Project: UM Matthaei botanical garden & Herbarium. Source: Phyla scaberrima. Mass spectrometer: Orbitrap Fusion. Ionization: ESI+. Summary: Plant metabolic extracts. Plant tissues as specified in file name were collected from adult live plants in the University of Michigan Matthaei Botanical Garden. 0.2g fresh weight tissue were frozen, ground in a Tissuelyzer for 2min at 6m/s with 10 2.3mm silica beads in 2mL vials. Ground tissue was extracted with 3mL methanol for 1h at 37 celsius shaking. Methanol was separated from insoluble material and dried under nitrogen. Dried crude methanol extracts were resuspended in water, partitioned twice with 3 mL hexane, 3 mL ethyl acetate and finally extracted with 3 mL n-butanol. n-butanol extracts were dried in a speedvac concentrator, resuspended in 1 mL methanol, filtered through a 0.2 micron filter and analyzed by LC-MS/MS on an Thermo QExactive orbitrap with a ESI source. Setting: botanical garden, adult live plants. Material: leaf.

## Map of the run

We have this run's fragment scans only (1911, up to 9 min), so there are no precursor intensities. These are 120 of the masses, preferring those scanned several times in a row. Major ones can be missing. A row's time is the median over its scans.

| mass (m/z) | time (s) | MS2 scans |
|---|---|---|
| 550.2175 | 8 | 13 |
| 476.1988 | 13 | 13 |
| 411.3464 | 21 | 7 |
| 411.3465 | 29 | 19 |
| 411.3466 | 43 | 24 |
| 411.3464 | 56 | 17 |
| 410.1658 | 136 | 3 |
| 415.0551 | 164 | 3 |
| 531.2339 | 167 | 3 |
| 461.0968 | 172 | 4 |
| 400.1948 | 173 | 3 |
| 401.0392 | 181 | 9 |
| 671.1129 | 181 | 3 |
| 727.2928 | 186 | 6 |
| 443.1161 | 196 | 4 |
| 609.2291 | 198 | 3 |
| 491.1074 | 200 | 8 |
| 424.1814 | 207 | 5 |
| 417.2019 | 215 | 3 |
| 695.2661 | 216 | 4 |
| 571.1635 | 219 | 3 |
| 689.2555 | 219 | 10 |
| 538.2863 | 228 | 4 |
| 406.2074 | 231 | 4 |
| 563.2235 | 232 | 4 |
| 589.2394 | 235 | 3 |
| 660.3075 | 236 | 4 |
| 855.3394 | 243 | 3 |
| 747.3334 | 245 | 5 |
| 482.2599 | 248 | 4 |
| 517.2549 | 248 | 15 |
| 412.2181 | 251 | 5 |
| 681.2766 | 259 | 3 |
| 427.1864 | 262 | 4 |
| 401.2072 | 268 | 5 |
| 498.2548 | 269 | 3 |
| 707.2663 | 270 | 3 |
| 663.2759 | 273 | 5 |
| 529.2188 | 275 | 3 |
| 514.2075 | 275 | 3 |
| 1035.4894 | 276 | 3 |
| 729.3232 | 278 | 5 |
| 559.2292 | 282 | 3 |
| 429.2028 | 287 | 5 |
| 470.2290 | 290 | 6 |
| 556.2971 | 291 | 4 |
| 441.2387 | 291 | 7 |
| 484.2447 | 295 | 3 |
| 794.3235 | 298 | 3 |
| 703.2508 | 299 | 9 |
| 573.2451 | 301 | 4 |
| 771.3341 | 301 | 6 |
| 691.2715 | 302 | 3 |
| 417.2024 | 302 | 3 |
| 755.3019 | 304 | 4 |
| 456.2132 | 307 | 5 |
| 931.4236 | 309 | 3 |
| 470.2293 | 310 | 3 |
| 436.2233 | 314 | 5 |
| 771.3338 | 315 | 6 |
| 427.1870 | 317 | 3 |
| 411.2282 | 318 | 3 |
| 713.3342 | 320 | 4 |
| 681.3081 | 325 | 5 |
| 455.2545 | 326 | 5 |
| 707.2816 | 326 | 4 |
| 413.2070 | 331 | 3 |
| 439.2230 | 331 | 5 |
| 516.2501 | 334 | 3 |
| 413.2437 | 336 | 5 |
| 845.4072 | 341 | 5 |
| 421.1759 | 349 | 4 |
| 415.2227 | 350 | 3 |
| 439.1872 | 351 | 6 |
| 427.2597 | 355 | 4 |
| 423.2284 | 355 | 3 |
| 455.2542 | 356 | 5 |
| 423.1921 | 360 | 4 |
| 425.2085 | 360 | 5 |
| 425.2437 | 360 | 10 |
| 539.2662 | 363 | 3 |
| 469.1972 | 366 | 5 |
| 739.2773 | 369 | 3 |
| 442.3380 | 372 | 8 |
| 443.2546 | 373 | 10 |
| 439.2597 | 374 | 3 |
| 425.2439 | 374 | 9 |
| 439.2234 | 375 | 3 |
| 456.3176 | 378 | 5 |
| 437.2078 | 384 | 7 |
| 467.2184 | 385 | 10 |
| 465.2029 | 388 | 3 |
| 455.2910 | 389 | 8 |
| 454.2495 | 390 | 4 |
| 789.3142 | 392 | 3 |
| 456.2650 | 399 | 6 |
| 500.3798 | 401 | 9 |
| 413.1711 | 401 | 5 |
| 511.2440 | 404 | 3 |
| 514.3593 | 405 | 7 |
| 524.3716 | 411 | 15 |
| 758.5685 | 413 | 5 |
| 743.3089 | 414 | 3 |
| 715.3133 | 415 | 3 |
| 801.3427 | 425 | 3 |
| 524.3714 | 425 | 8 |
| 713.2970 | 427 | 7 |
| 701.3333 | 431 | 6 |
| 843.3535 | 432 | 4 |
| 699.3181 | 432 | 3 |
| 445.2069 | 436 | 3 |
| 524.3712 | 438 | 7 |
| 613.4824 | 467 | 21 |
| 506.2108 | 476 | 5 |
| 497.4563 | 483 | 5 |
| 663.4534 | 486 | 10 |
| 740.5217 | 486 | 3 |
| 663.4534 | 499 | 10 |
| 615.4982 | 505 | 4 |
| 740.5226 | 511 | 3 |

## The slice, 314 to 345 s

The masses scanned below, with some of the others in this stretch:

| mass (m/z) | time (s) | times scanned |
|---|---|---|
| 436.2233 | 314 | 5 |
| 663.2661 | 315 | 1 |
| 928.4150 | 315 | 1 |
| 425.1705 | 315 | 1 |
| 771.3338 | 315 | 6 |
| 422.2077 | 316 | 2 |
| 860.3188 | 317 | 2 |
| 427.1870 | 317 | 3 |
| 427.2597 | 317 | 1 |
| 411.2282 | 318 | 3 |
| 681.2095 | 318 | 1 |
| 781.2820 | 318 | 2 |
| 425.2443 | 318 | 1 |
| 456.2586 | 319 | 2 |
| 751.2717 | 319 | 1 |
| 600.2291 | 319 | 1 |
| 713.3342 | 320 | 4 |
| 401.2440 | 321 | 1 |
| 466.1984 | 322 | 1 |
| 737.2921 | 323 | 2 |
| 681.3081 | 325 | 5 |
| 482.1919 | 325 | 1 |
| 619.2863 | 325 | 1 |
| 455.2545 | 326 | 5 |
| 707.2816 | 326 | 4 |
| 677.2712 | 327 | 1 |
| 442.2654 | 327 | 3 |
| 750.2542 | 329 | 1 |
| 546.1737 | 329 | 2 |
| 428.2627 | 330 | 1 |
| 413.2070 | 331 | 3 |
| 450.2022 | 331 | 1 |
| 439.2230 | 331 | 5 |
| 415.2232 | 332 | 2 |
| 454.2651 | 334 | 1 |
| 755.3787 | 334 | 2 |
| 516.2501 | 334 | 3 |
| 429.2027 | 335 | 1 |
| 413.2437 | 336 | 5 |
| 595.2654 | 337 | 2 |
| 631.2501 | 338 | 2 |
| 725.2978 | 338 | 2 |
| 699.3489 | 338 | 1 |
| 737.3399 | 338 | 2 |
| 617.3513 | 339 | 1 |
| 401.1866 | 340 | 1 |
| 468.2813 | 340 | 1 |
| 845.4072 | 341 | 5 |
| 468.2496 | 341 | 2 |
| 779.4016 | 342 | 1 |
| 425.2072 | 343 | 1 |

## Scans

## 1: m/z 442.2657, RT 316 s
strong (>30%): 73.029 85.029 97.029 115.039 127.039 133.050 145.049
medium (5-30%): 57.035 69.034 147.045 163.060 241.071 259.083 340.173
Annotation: Neutral formula C19H36O10 ([M+NH4]+); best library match 2-octoxy-6-[[(2S,3R,4S,5R)-3,4,5-trihydroxyoxan-2-yl]oxymethyl]oxane-3,4,5-triol, SMILES CCCCCCCCOC1OC(COC2OCC(O)C(O)C2O)C(O)C(O)C1O. Isomers are not excluded.
Peaks:
m/z 241.071 C11H13O6+
m/z 163.060 C6H11O5+
m/z 145.049 C6H9O4+
m/z 133.050 C5H9O4+
m/z 127.039 C6H7O3+
m/z 115.039 C5H7O3+
m/z 97.029 C5H5O2+
m/z 85.029 C4H5O2+
m/z 73.029 C3H5O2+
m/z 69.034 C4H5O+

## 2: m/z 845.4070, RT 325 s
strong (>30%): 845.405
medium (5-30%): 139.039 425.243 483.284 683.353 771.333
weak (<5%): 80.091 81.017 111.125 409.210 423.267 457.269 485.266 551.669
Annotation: Mass differences fit C6H10O5 to 683.353. By mass alone: 139.039 C7H7O3+. No confident formula. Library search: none.

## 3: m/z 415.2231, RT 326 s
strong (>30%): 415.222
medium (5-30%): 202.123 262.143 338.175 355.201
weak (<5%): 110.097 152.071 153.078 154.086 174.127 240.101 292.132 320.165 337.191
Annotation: Ion formula probably C23H31N2O5+. Estimated probability 0.87.
Peaks:
m/z 415.222 C23H31N2O5+ precursor
m/z 355.201 C21H27N2O3+
m/z 338.175 C21H24NO3+
m/z 337.191 C21H25N2O2+
m/z 320.165 C21H22NO2+
m/z 262.143 C15H20NO3+
m/z 240.101 C15H14NO2+
m/z 202.123 C13H16NO+
m/z 174.127 C12H16N+
m/z 154.086 C8H12NO2+
m/z 153.078 C8H11NO2+•
m/z 152.071 C8H10NO2+
m/z 110.097 C7H12N+

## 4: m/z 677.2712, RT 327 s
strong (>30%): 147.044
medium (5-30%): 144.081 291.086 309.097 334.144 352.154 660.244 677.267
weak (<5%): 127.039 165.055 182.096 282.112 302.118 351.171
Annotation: C36H41N2O11+; most likely C36H40N2O11 as [M+H]+. No structure assigned. Estimated probability 0.74.
Peaks:
m/z 677.267 C36H41N2O11+ precursor
m/z 660.244 C36H38NO11+
m/z 352.154 C21H22NO4+
m/z 334.144 C21H20NO3+
m/z 309.097 C15H17O7+
m/z 291.086 C15H15O6+
m/z 165.055 C9H9O3+
m/z 147.044 C9H7O2+
m/z 144.081 C10H10N+
m/z 127.039 C6H7O3+

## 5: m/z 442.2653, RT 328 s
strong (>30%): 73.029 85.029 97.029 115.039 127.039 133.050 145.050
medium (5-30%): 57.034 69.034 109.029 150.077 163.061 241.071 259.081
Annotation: 2-octoxy-6-[[(2S,3R,4S,5R)-3,4,5-trihydroxyoxan-2-yl]oxymethyl]oxane-3,4,5-triol, C19H36O10, [M+NH4]+, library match (level 2). SMILES CCCCCCCCOC1OC(COC2OCC(O)C(O)C2O)C(O)C(O)C1O A positional isomer or stereoisomer could give the same spectrum.
Peaks:
m/z 241.071 C11H13O6+
m/z 163.061 C6H11O5+
m/z 150.077 C5H12NO4+
m/z 145.050 C6H9O4+
m/z 133.050 C5H9O4+
m/z 127.039 C6H7O3+
m/z 115.039 C5H7O3+
m/z 109.029 C6H5O2+
m/z 97.029 C5H5O2+
m/z 85.029 C4H5O2+
m/z 73.029 C3H5O2+
m/z 69.034 C4H5O+
m/z 57.034 C3H5O+

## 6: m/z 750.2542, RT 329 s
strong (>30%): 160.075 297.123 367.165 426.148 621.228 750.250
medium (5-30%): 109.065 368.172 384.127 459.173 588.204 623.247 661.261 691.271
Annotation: Mass differences fit C12H20O10 to 426.148. By mass alone: 160.075 C10H10NO+, 109.065 C7H9O+. No confident formula. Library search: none.

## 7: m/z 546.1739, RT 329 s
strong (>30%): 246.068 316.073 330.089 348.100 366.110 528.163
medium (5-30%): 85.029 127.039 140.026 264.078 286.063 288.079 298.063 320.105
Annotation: Ion formula probably C28H29NNaO9+. This ion alone may not settle the call. Estimated probability 0.76.
Peaks:
m/z 528.163 C28H27NNaO8+
m/z 366.110 C22H17NNaO3+
m/z 348.100 C22H15NNaO2+
m/z 330.089 C21H14O4+•
m/z 320.105 C21H15NNaO+
m/z 316.073 C20H12O4+•
m/z 288.079 C20H11NNa+
m/z 264.078 C18H11NNa+
m/z 246.068 C17H10O2+•
m/z 127.039 C6H7O3+
m/z 85.029 C4H5O2+

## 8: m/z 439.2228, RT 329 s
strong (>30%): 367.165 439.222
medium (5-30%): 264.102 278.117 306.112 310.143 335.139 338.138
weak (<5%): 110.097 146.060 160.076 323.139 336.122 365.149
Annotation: Ion formula C25H31N2O5+; adduct and structure open. Estimated probability 0.96.
Peaks:
m/z 439.222 C25H31N2O5+ precursor
m/z 367.165 C21H23N2O4+
m/z 365.149 C21H21N2O4+
m/z 338.138 C20H20NO4+
m/z 335.139 C20H19N2O3+
m/z 310.143 C19H20NO3+
m/z 306.112 C19H16NO3+
m/z 278.117 C18H16NO2+
m/z 264.102 C17H14NO2+
m/z 160.076 C10H10NO+
m/z 110.097 C7H12N+

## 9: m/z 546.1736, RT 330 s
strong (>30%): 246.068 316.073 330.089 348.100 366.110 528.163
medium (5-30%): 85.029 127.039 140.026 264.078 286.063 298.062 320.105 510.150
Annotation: Ion formula probably C28H29NNaO9+. This ion alone may not settle the call. Estimated probability 0.77.
Peaks:
m/z 528.163 C28H27NNaO8+
m/z 366.110 C22H17NNaO3+
m/z 348.100 C22H15NNaO2+
m/z 330.089 C21H14O4+•
m/z 320.105 C21H15NNaO+
m/z 316.073 C20H12O4+•
m/z 264.078 C18H11NNa+
m/z 246.068 C17H10O2+•
m/z 127.039 C6H7O3+
m/z 85.029 C4H5O2+

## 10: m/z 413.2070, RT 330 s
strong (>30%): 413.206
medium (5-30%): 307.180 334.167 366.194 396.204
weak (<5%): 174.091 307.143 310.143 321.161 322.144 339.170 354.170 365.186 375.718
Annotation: C23H29N2O5+; most likely C23H28N2O5 as [M+H]+. No structure assigned. Estimated probability 0.92.
Peaks:
m/z 413.206 C23H29N2O5+ precursor
m/z 396.204 C23H28N2O4+•
m/z 366.194 C22H26N2O3+•
m/z 365.186 C22H25N2O3+
m/z 354.170 C21H24NO4+
m/z 339.170 C20H23N2O3+
m/z 334.167 C21H22N2O2+•
m/z 322.144 C20H20NO3+
m/z 321.161 C20H21N2O2+
m/z 310.143 C19H20NO3+
m/z 307.180 C20H23N2O+
m/z 307.143 C19H19N2O2+
m/z 174.091 C11H12NO+

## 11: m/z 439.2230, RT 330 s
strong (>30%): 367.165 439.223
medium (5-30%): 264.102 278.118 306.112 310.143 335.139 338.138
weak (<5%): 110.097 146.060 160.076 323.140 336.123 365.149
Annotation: Ion formula C25H31N2O5+; adduct and structure open. Estimated probability 0.96.
Peaks:
m/z 439.223 C25H31N2O5+ precursor
m/z 367.165 C21H23N2O4+
m/z 338.138 C20H20NO4+
m/z 335.139 C20H19N2O3+
m/z 306.112 C19H16NO3+
m/z 278.118 C18H16NO2+
m/z 264.102 C17H14NO2+
m/z 160.076 C10H10NO+

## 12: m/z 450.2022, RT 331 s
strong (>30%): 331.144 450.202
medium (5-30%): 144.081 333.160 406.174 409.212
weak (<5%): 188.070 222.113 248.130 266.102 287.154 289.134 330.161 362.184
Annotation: Ion formula probably C25H28N3O5+. Estimated probability 0.58.
Peaks:
m/z 450.202 C25H28N3O5+ precursor
m/z 333.160 C21H21N2O2+
m/z 331.144 C21H19N2O2+
m/z 330.161 C21H20N3O+
m/z 144.081 C10H10N+

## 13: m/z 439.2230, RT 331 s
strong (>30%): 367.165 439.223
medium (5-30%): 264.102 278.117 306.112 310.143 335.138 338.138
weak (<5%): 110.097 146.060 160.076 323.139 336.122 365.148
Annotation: Ion formula C25H31N2O5+; adduct and structure open. Estimated probability 0.96.
Peaks:
m/z 439.223 C25H31N2O5+ precursor
m/z 367.165 C21H23N2O4+
m/z 338.138 C20H20NO4+
m/z 336.122 C20H18NO4+
m/z 310.143 C19H20NO3+
m/z 306.112 C19H16NO3+
m/z 278.117 C18H16NO2+
m/z 264.102 C17H14NO2+
m/z 160.076 C10H10NO+
m/z 146.060 C9H8NO+

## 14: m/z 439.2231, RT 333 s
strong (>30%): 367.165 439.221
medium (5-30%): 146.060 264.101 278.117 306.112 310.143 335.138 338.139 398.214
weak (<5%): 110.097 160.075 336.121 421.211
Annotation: Ion formula C25H31N2O5+; adduct and structure open. Estimated probability 0.96.
Peaks:
m/z 439.221 C25H31N2O5+ precursor
m/z 367.165 C21H23N2O4+
m/z 338.139 C20H20NO4+
m/z 310.143 C19H20NO3+
m/z 306.112 C19H16NO3+
m/z 278.117 C18H16NO2+
m/z 264.101 C17H14NO2+
m/z 146.060 C9H8NO+
m/z 110.097 C7H12N+

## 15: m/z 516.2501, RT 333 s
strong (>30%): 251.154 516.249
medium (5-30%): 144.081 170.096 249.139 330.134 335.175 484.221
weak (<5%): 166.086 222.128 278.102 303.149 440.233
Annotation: By mass alone: 170.096 C12H12N+, 144.081 C10H10N+. No confident formula. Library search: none.

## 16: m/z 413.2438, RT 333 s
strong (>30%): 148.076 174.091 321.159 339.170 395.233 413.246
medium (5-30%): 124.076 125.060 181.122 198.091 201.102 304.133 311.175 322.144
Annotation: C24H33N2O4+; most likely C24H32N2O4 as [M+H]+. No structure assigned. Estimated probability 0.78.
Peaks:
m/z 413.246 C24H33N2O4+ precursor
m/z 395.233 C24H31N2O3+
m/z 339.170 C20H23N2O3+
m/z 311.175 C19H23N2O2+
m/z 201.102 C12H13N2O+
m/z 198.091 C13H12NO+
m/z 181.122 C11H17O2+
m/z 174.091 C11H12NO+
m/z 148.076 C9H10NO+
m/z 125.060 C7H9O2+
m/z 124.076 C7H10NO+

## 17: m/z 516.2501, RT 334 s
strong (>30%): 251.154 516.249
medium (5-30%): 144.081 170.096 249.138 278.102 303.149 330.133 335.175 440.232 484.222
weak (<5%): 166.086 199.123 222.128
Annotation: By mass alone: 170.096 C12H12N+, 144.081 C10H10N+. No confident formula. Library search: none.

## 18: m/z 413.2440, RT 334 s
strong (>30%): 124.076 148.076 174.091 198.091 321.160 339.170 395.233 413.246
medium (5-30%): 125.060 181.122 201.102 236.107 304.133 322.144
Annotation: C24H33N2O4+; most likely C24H32N2O4 as [M+H]+. No structure assigned. Estimated probability 0.78.
Peaks:
m/z 413.246 C24H33N2O4+ precursor
m/z 395.233 C24H31N2O3+
m/z 339.170 C20H23N2O3+
m/z 236.107 C16H14NO+
m/z 201.102 C12H13N2O+
m/z 198.091 C13H12NO+
m/z 181.122 C11H17O2+
m/z 174.091 C11H12NO+
m/z 148.076 C9H10NO+
m/z 125.060 C7H9O2+
m/z 124.076 C7H10NO+

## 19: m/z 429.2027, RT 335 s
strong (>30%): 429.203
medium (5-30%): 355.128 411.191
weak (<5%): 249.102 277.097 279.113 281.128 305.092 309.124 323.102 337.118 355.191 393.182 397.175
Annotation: Ion formula probably C23H29N2O6+. A better scan would help confirm this. Estimated probability 0.66.
Peaks:
m/z 429.203 C23H29N2O6+ precursor
m/z 411.191 C23H27N2O5+
m/z 397.175 C22H25N2O5+
m/z 355.191 C22H27O4+
m/z 355.128 C19H19N2O5+
m/z 309.124 C18H17N2O3+
m/z 281.128 C17H17N2O2+
Chance of each structure for C23H28N2O6 [M+H]+:
COC(=O)C1=COC(C)C2CN3CC(O)c4c([nH]c5cc(OC)c(OC)cc45)C3CC12 (in silico), p=0.07
Carapanaubine, COC(=O)C1=COC(C)C2CN3CCC4(C(=O)Nc5cc(OC)c(OC)cc54)C3CC12, p=0.04
none of these, p=0.89

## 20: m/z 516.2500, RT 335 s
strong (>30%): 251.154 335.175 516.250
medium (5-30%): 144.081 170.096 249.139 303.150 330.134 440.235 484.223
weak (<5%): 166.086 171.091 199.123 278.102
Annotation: By mass alone: 170.096 C12H12N+, 144.081 C10H10N+. Tentative formulas, best first: C30H34N3O5+ 0.08. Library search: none.

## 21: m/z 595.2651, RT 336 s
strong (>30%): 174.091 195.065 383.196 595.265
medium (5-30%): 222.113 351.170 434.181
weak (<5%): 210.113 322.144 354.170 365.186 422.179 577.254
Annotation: Tentatively COC(=O)C1C(O)C(OC(=O)c2cc(OC)c(OC)c(OC)c2)CC2CN3CCc4c([nH]c5cc(OC)ccc45)C3CC21 or a related isomer (C32H38N2O9, [M+H]+). Estimated probability 0.52.
Peaks:
m/z 595.265 C32H39N2O9+ precursor
m/z 577.254 C32H37N2O8+
m/z 434.181 C22H28NO8+
m/z 383.196 C22H27N2O4+
m/z 365.186 C22H25N2O3+
m/z 351.170 C21H23N2O3+
m/z 222.113 C12H16NO3+
m/z 210.113 C11H16NO3+
m/z 195.065 C10H11O4+
m/z 174.091 C11H12NO+
Chance of each structure for C32H38N2O9 [M+H]+:
COC(=O)C1C(O)C(OC(=O)c2cc(OC)c(OC)c(OC)c2)CC2CN3CCc4c([nH]c5cc(OC)ccc45)C3CC21, p=0.28
COC(=O)C1C2CC3c4[nH]c5cc(OC)ccc5c4CCN3CC2CC(O)C1OC(=O)c1cc(OC)c(OC)c(OC)c1, p=0.03
none of these, p=0.69

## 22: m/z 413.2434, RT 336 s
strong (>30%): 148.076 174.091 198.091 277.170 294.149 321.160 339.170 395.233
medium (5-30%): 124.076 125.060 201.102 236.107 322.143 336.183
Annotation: C24H33N2O4+; most likely C24H32N2O4 as [M+H]+. No structure assigned. Estimated probability 0.77.
Peaks:
m/z 395.233 C24H31N2O3+
m/z 339.170 C20H23N2O3+
m/z 336.183 C21H24N2O2+•
m/z 294.149 C19H20NO2+
m/z 277.170 C19H21N2+
m/z 236.107 C16H14NO+
m/z 201.102 C12H13N2O+
m/z 198.091 C13H12NO+
m/z 174.091 C11H12NO+
m/z 148.076 C9H10NO+
m/z 125.060 C7H9O2+
m/z 124.076 C7H10NO+

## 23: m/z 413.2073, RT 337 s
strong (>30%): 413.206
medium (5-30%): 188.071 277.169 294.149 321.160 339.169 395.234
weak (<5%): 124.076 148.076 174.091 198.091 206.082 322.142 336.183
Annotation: Ion formula probably C23H29N2O5+. Estimated probability 0.57.
Peaks:
m/z 413.206 C23H29N2O5+ precursor
m/z 336.183 C21H24N2O2+•
m/z 321.160 C20H21N2O2+
m/z 294.149 C19H20NO2+
m/z 277.169 C19H21N2+
m/z 206.082 C11H12NO3+
m/z 198.091 C13H12NO+
m/z 188.071 C11H10NO2+
m/z 174.091 C11H12NO+
m/z 148.076 C9H10NO+
m/z 124.076 C7H10NO+

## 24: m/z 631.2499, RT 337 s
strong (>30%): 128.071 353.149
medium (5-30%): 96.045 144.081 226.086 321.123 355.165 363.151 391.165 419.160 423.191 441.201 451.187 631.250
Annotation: By mass alone: 144.081 C10H10N+, 128.071 C6H10NO2+, 96.045 C5H6NO+. Tentative formulas, best first: C31H39N2O12+ 0.28. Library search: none.

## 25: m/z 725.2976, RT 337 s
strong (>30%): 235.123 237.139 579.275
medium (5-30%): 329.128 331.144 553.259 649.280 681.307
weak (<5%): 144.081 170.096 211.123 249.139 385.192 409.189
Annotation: Mass differences fit CO2 to 681.307. Tentative formulas, best first: C30H49N2O18+ 0.52. If right, neutral C30H45NO18, [M+NH4]+. Under C30H49N2O18+: fragments: 681.307 C29H49N2O16+, 649.280 C28H45N2O15+, 579.275 C25H43N2O13+, 553.259 C23H41N2O13+, 331.144 C21H19N2O2+, 329.128 C21H17N2O2+, 237.139 C16H17N2+, 235.123 C16H15N2+. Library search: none.

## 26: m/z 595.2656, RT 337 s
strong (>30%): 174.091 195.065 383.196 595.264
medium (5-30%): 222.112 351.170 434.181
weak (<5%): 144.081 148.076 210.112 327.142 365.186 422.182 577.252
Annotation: Tentatively COC(=O)C1C(O)C(OC(=O)c2cc(OC)c(OC)c(OC)c2)CC2CN3CCc4c([nH]c5cc(OC)ccc45)C3CC21 or a related isomer (C32H38N2O9, [M+H]+). Estimated probability 0.52.
Peaks:
m/z 595.264 C32H39N2O9+ precursor
m/z 434.181 C22H28NO8+
m/z 422.182 C21H28NO8+
m/z 383.196 C22H27N2O4+
m/z 351.170 C21H23N2O3+
m/z 222.112 C12H16NO3+
m/z 210.112 C11H16NO3+
m/z 195.065 C10H11O4+
m/z 174.091 C11H12NO+
Chance of each structure for C32H38N2O9 [M+H]+:
COC(=O)C1C(O)C(OC(=O)c2cc(OC)c(OC)c(OC)c2)CC2CN3CCc4c([nH]c5cc(OC)ccc45)C3CC21, p=0.28
COC(=O)C1C2CC3c4[nH]c5cc(OC)ccc5c4CCN3CC2CC(O)C1OC(=O)c1cc(OC)c(OC)c(OC)c1, p=0.03
none of these, p=0.69

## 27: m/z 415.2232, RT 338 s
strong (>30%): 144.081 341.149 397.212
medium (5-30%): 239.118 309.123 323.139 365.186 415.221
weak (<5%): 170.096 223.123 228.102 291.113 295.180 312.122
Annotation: C23H31N2O5+; most likely C23H30N2O5 as [M+H]+. No structure assigned. Estimated probability 0.99. Likely class: Indoles and derivatives.
Peaks:
m/z 415.221 C23H31N2O5+ precursor
m/z 397.212 C23H29N2O4+
m/z 365.186 C22H25N2O3+
m/z 341.149 C19H21N2O4+
m/z 239.118 C15H15N2O+
m/z 170.096 C12H12N+
m/z 144.081 C10H10N+

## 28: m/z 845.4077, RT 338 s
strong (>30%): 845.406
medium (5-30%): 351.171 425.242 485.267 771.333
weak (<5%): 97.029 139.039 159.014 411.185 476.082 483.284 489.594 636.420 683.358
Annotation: By mass alone: 139.039 C7H7O3+, 97.029 C5H5O2+. No confident formula. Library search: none.

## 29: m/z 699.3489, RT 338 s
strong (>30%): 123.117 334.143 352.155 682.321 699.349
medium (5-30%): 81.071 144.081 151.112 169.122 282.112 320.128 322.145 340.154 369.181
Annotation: By mass alone: 169.122 C10H17O2+, 151.112 C10H15O+, 144.081 C10H10N+, 123.117 C9H15+. Tentative formulas, best first: C38H50ClF2N4O4+ 0.09. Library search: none.

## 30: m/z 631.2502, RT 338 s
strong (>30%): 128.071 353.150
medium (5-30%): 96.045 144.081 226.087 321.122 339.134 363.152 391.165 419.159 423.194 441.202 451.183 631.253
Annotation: By mass alone: 144.081 C10H10N+, 128.071 C6H10NO2+. No confident formula. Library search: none.

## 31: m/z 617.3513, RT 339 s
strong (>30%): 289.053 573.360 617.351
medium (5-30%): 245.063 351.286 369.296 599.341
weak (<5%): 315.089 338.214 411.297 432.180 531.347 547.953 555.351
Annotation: C29H54NaO12+; most likely C29H54O12 as [M+Na]+. No structure assigned. Estimated probability 0.88.
Peaks:
m/z 617.351 C29H54NaO12+ precursor
m/z 599.341 C29H52NaO11+
m/z 573.360 C28H54NaO10+
m/z 555.351 C28H52NaO9+
m/z 411.297 C20H43O8+
m/z 351.286 C20H40NaO3+
m/z 289.053 C9H14NaO9+
m/z 245.063 C8H14NaO7+

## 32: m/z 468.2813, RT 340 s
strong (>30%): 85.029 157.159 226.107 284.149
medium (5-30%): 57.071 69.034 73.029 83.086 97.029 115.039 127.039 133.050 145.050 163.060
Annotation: Ion formula C21H42NO10+; adduct and structure open. Estimated probability 0.99.
Peaks:
m/z 226.107 C11H16NO4+
m/z 163.060 C6H11O5+
m/z 157.159 C10H21O+
m/z 145.050 C6H9O4+
m/z 133.050 C5H9O4+
m/z 127.039 C6H7O3+
m/z 115.039 C5H7O3+
m/z 97.029 C5H5O2+
m/z 85.029 C4H5O2+
m/z 83.086 C6H11+
m/z 73.029 C3H5O2+
m/z 69.034 C4H5O+
m/z 57.071 C4H9+

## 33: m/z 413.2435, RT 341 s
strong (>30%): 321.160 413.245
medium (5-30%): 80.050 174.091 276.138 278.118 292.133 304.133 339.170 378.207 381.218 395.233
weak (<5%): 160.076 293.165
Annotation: Ion formula probably C24H33N2O4+. A better scan would help confirm this. Some main peaks are unassigned, so the spectrum may be mixed.

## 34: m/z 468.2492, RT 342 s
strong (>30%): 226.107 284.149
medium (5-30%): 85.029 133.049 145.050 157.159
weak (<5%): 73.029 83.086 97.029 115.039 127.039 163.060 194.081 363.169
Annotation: Tentative formulas, best first: C26H34N3O5+ 0.69. If right, neutral C26H33N3O5, [M+H]+. Under C26H34N3O5+: fragments: 284.149 C14H22NO5+, 226.107 C11H16NO4+, 194.081 C10H12NO3+, 157.159 C10H21O+, 145.050 C6H9O4+, 133.049 C5H9O4+, 127.039 C6H7O3+, 115.039 C5H7O3+, 97.029 C5H5O2+, 85.029 C4H5O2+, 73.029 C3H5O2+. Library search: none.

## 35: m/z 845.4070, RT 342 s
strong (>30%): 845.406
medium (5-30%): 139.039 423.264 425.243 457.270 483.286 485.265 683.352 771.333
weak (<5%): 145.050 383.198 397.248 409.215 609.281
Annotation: By mass alone: 145.050 C6H9O4+, 139.039 C7H7O3+. No confident formula. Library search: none.

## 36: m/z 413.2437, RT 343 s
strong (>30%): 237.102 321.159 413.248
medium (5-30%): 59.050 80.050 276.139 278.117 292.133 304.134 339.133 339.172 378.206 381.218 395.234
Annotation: Ion formula probably C24H33N2O4+.

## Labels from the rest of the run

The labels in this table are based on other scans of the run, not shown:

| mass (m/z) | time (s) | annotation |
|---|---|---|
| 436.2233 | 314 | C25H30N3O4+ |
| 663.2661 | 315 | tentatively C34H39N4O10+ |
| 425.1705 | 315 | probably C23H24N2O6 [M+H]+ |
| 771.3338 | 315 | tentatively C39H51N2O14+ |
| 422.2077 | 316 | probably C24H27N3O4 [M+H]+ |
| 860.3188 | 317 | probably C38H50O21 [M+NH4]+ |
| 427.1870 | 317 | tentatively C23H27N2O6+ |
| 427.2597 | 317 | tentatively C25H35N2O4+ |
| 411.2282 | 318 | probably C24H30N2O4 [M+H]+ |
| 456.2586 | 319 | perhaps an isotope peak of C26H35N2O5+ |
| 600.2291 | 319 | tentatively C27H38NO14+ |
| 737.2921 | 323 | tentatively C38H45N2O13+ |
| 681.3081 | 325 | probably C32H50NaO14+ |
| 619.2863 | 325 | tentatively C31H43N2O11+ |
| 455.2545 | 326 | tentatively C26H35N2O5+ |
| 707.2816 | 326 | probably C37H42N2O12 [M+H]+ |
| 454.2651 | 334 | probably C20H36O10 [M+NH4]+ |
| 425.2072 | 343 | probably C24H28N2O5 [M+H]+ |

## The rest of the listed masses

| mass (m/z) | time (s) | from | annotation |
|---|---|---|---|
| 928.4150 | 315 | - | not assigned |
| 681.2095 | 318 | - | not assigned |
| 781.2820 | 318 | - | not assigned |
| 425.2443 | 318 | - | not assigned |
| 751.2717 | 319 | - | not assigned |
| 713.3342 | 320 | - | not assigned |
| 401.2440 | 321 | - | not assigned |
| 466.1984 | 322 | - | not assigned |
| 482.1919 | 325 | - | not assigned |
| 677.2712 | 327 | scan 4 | probably C36H40N2O11 [M+H]+ |
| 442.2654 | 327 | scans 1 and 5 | putatively 2-octoxy-6-[[(2S,3R,4S,5R)-3,4,5-trihydroxyoxan-2-yl]oxymethyl]oxane-3,4,5-triol or an isomer, C19H36O10 [M+NH4]+ |
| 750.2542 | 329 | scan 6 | not assigned |
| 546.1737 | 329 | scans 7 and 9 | tentatively C28H29NNaO9+ |
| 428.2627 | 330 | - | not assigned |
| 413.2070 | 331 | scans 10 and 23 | probably C23H28N2O5 [M+H]+ |
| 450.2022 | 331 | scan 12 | tentatively C25H28N3O5+ |
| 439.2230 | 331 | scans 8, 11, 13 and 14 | C25H31N2O5+ |
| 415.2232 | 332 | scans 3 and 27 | probably C23H30N2O5 [M+H]+ |
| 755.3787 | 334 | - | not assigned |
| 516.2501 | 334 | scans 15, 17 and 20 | not assigned |
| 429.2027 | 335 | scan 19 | tentatively C23H29N2O6+ |
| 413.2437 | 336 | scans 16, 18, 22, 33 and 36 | probably C24H32N2O4 [M+H]+ |
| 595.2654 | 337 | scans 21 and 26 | tentatively COC(=O)C1C(O)C(OC(=O)c2cc(OC)c(OC)c(OC)c2)CC2CN3CCc4c([nH]c5cc(OC)ccc45)C3CC21 or an isomer, C32H38N2O9 [M+H]+ |
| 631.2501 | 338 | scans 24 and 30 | not assigned |
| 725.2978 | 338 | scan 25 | not assigned |
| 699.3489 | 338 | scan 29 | not assigned |
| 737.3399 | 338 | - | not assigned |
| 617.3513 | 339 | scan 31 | probably C29H54O12 [M+Na]+ |
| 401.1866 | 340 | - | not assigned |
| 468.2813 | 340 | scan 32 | C21H42NO10+ |
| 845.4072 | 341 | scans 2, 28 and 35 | not assigned |
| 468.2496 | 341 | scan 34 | not assigned |
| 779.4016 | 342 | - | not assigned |